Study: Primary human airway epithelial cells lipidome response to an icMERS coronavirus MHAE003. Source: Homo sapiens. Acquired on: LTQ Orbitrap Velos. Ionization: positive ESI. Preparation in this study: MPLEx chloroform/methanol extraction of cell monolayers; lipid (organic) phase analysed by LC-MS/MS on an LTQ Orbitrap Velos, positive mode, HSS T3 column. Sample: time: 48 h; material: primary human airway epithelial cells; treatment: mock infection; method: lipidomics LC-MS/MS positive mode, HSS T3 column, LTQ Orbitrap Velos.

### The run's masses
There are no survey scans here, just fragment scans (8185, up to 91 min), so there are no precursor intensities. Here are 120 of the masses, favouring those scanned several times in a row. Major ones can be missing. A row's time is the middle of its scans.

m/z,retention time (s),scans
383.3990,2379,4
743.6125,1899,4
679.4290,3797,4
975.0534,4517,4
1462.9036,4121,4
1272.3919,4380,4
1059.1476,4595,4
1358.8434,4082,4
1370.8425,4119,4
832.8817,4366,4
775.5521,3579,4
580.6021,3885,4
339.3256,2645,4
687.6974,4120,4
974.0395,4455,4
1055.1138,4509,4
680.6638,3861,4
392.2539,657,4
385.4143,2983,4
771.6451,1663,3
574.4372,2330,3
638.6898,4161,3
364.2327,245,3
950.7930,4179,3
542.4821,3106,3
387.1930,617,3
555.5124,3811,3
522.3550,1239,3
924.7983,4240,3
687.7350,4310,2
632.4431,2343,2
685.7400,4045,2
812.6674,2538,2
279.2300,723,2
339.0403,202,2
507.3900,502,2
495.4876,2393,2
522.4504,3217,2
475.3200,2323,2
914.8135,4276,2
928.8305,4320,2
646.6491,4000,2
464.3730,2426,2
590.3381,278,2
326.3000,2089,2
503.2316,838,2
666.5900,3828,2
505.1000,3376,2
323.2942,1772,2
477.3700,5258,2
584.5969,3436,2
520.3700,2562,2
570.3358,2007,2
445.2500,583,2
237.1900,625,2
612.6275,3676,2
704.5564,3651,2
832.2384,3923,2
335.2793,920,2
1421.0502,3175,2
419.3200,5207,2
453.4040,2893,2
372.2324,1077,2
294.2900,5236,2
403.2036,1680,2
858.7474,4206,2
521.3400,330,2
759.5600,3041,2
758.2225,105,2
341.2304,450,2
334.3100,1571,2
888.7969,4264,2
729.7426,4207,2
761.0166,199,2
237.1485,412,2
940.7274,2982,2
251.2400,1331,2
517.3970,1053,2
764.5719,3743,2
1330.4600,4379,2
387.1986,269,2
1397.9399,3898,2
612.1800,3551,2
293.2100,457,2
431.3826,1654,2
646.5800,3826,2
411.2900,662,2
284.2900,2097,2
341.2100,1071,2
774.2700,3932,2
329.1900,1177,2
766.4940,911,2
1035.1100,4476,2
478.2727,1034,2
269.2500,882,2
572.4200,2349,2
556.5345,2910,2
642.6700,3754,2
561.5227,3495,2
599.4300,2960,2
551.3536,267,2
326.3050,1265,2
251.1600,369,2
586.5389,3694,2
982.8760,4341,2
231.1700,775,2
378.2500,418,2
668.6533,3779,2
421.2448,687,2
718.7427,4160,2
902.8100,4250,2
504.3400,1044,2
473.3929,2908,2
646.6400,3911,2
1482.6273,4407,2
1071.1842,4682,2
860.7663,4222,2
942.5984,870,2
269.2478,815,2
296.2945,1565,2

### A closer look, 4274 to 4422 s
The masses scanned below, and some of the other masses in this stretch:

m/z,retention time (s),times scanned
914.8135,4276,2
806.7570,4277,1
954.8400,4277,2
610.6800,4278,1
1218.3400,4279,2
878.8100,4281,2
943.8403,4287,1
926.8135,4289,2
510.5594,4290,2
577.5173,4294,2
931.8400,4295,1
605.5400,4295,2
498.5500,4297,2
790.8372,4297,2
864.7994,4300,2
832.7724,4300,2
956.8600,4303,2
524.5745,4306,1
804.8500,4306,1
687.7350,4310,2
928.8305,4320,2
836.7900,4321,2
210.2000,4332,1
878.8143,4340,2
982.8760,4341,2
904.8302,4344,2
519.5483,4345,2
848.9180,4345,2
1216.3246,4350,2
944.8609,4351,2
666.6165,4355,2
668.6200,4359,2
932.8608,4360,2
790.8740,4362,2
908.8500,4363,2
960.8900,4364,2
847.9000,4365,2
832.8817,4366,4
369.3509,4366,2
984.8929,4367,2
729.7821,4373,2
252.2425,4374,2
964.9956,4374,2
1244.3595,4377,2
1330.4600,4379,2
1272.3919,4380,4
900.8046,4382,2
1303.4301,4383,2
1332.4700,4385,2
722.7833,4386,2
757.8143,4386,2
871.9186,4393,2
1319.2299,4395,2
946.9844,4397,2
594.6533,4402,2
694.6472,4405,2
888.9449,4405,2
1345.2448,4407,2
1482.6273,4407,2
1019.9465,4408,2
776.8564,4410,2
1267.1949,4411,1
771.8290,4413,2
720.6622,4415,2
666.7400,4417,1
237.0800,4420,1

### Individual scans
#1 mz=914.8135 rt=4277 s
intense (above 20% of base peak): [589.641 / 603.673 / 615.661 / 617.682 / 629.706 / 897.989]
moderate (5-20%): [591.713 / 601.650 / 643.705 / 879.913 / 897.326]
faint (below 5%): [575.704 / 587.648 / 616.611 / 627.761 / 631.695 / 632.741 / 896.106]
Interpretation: The ion is C58H108NO6+. A better scan would help confirm this.

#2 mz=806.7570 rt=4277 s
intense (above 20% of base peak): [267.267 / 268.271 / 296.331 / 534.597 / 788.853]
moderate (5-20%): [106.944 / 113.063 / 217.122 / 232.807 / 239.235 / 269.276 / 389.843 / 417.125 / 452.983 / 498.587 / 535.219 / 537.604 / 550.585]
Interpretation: Tentative composition C51H100NO5+. A better scan would help confirm this. Confidence 0.75.
Assigned peaks:
217.122 C14H17O2+
267.267 C18H35O+
296.331 C20H42N+
534.597 C37H76N+

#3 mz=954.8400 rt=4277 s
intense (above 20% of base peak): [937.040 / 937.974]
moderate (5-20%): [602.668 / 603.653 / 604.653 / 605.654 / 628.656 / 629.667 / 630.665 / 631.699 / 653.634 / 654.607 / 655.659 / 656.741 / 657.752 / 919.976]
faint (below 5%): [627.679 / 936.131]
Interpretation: Tentative composition C61H112NO6+. A better scan would help confirm this. Much of the strong signal is not assigned to this ion.

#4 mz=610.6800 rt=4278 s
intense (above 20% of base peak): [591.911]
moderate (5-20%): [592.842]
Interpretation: Reads as inorganic or metal-containing ion. A better scan would help confirm this. Confidence 0.66.

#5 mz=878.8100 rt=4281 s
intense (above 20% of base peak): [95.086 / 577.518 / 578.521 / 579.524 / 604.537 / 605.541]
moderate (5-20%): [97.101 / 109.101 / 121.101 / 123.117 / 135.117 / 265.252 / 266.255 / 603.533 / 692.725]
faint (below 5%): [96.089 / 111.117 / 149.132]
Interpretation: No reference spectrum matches. No confident formula. Fragments with one fitting formula: 135.117 C10H15+, 123.117 C9H15+, 121.101 C9H13+, 109.101 C8H13+, 97.101 C7H13+, 95.086 C7H11+.

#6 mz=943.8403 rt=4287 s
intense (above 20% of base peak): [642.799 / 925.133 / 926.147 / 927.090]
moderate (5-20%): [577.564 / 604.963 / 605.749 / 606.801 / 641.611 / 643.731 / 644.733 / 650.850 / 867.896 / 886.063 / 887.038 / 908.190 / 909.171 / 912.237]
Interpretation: Tentative composition C59H111N2O6+. Another ion of the same compound would help confirm this.

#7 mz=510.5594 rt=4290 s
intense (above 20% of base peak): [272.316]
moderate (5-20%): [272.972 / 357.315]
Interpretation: Tentative composition C34H72NO+. Much of the strong signal is not assigned to this ion.

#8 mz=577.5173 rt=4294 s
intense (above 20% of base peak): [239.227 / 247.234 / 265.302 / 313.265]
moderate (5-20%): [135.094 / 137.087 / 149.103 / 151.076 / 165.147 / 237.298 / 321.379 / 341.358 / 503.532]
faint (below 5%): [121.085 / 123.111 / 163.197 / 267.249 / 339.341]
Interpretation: The ion is C37H69O4+. A better scan would help confirm this.

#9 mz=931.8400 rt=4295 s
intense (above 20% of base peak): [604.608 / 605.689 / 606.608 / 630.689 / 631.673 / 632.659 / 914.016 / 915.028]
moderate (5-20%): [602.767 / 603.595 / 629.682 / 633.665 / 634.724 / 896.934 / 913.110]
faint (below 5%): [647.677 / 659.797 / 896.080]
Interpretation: Tentative composition C58H111N2O6+. Another ion of the same compound would help confirm this. Confidence 0.56.
Assigned peaks:
630.689 C44H88N+
631.673 C44H87O+
634.724 C44H92N+
647.677 C43H87N2O+

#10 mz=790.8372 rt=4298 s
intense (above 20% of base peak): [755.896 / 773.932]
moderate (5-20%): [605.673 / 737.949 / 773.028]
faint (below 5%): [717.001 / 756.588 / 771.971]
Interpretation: Tentative composition C53H108NO2+. A better scan would help confirm this. Much of the strong signal is not assigned to this ion.

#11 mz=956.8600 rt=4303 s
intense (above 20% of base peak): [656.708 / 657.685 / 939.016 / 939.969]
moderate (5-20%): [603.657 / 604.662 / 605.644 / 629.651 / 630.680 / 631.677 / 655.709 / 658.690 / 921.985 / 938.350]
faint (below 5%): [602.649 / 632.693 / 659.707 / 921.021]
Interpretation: Tentative composition C61H114NO6+. Much of the strong signal is not assigned to this ion.

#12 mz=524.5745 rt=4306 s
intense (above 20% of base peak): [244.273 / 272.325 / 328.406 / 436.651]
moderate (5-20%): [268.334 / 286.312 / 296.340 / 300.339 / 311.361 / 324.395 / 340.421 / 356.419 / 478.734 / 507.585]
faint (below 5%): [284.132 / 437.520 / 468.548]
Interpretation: Tentative composition C35H74NO+.

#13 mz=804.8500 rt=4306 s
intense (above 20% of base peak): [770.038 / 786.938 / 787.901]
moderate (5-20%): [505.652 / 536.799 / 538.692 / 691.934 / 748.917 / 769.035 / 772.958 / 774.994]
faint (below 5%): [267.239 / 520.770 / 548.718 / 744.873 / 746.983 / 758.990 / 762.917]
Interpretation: Tentative composition C54H110NO2+. A better scan would help confirm this.

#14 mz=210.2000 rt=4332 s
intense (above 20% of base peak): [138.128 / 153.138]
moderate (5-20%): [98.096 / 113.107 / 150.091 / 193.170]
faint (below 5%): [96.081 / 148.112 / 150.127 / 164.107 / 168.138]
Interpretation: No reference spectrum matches. No confident formula.

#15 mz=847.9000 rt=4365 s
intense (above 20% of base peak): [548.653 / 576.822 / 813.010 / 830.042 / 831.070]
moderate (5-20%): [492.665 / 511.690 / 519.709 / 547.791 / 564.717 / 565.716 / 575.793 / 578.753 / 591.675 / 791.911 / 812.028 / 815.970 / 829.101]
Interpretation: Tentative composition C57H116NO2+. The selected precursor is its M+1 isotope peak.

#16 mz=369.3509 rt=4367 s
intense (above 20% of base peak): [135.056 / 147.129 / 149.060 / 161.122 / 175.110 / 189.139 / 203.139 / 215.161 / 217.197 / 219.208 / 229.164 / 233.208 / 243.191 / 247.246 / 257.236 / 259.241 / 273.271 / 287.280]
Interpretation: The ion is C27H45+. A better scan would help confirm this. Much of the strong signal is not assigned to this ion.

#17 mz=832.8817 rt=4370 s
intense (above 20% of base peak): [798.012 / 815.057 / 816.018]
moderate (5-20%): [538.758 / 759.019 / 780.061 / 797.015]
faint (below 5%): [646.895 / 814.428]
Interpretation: Tentative composition C56H114NO2+. A better scan would help confirm this. Much of the strong signal is not assigned to this ion.

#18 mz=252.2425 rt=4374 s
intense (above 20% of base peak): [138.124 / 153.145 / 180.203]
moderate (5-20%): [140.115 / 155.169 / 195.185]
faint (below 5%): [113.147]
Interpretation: Tentative composition C15H30N3+. A better scan would help confirm this. Much of the strong signal is not assigned to this ion.

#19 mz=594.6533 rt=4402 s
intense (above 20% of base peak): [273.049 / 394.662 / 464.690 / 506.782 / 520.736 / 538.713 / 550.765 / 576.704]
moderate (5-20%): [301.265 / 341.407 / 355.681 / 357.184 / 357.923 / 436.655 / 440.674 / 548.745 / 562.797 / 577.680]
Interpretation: The ion is C40H84NO+. A better scan would help confirm this.

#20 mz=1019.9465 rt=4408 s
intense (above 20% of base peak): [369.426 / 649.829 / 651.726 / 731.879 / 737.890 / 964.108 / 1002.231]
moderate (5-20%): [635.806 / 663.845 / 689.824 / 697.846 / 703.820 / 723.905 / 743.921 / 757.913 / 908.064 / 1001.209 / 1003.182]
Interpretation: Tentative composition C72H123O2+. A better scan would help confirm this.

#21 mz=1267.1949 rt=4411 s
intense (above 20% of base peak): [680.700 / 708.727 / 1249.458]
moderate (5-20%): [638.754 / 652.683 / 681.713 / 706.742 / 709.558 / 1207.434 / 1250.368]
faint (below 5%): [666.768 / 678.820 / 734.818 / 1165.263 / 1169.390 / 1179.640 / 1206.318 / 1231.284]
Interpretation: Tentative composition C86H156NO4+. Another ion of the same compound would help confirm this. Much of the strong signal is not assigned to this ion.

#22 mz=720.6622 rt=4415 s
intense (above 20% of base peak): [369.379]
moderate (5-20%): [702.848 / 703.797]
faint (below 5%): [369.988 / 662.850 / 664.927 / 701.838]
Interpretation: Tentative composition C49H86NO2+. A better scan would help confirm this. Much of the strong signal is not assigned to this ion.

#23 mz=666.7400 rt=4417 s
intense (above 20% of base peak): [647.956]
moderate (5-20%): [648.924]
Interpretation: Reads as inorganic or metal-containing ion. Confidence 0.80.

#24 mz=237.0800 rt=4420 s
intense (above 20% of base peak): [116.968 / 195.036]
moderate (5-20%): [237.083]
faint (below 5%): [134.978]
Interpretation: Reads as inorganic or metal-containing ion. Confidence 0.93.

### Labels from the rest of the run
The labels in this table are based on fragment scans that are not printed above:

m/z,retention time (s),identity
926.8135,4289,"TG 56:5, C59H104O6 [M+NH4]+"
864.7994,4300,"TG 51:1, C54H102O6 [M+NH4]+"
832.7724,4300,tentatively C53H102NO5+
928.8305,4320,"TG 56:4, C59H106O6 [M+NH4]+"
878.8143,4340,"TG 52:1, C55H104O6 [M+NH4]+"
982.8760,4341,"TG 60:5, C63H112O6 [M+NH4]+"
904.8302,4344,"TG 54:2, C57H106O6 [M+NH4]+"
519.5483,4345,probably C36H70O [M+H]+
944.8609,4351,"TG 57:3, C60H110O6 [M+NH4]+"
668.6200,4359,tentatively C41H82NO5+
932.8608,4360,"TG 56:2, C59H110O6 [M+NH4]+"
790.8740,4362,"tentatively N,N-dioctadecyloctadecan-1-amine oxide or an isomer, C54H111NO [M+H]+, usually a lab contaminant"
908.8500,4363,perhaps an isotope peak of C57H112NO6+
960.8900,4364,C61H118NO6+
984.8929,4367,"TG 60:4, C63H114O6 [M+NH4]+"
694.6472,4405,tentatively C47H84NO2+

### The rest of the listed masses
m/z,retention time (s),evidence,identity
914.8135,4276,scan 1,probably C58H108NO6+
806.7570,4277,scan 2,tentatively C51H100NO5+
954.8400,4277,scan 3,tentatively C61H112NO6+ (the spectrum may be mixed)
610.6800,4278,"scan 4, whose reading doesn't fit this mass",no label
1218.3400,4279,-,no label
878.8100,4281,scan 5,no label
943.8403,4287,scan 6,tentatively C59H111N2O6+
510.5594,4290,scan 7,tentatively C34H72NO+ (the spectrum may be mixed)
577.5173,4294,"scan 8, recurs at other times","probably C37H69O4+ (perhaps background, or a peak's tail)"
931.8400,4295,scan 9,tentatively C58H111N2O6+
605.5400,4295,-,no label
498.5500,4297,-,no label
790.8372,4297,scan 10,tentatively C53H108NO2+ (the spectrum may be mixed)
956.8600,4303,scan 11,tentatively C61H114NO6+ (the spectrum may be mixed)
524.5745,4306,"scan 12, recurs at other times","tentatively C35H74NO+ (perhaps background, or a peak's tail)"
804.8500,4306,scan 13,tentatively C54H110NO2+
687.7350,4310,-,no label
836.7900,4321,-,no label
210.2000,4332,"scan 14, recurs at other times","no label (perhaps background, or a peak's tail)"
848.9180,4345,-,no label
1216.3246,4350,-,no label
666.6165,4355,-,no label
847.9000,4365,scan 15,perhaps an isotope peak of C57H116NO2+
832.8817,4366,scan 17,tentatively C56H114NO2+ (the spectrum may be mixed)
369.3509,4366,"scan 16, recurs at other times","probably C27H45+ (the spectrum may be mixed) (perhaps background, or a peak's tail)"
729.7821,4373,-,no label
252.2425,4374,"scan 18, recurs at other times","tentatively C15H30N3+ (the spectrum may be mixed) (perhaps background, or a peak's tail)"
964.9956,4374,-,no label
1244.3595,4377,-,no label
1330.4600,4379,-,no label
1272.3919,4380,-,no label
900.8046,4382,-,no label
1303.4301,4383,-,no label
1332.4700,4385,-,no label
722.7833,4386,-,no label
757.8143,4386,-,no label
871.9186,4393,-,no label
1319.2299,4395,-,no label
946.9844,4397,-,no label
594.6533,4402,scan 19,probably C40H84NO+
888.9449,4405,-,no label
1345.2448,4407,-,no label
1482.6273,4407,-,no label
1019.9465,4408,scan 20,tentatively C72H123O2+
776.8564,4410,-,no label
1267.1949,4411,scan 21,tentatively C86H156NO4+ (the spectrum may be mixed)
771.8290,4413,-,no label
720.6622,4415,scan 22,tentatively C49H86NO2+ (the spectrum may be mixed)
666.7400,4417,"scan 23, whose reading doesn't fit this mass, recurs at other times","no label (perhaps background, or a peak's tail)"
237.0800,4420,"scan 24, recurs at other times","probably an inorganic or metal-containing ion (perhaps background, or a peak's tail)"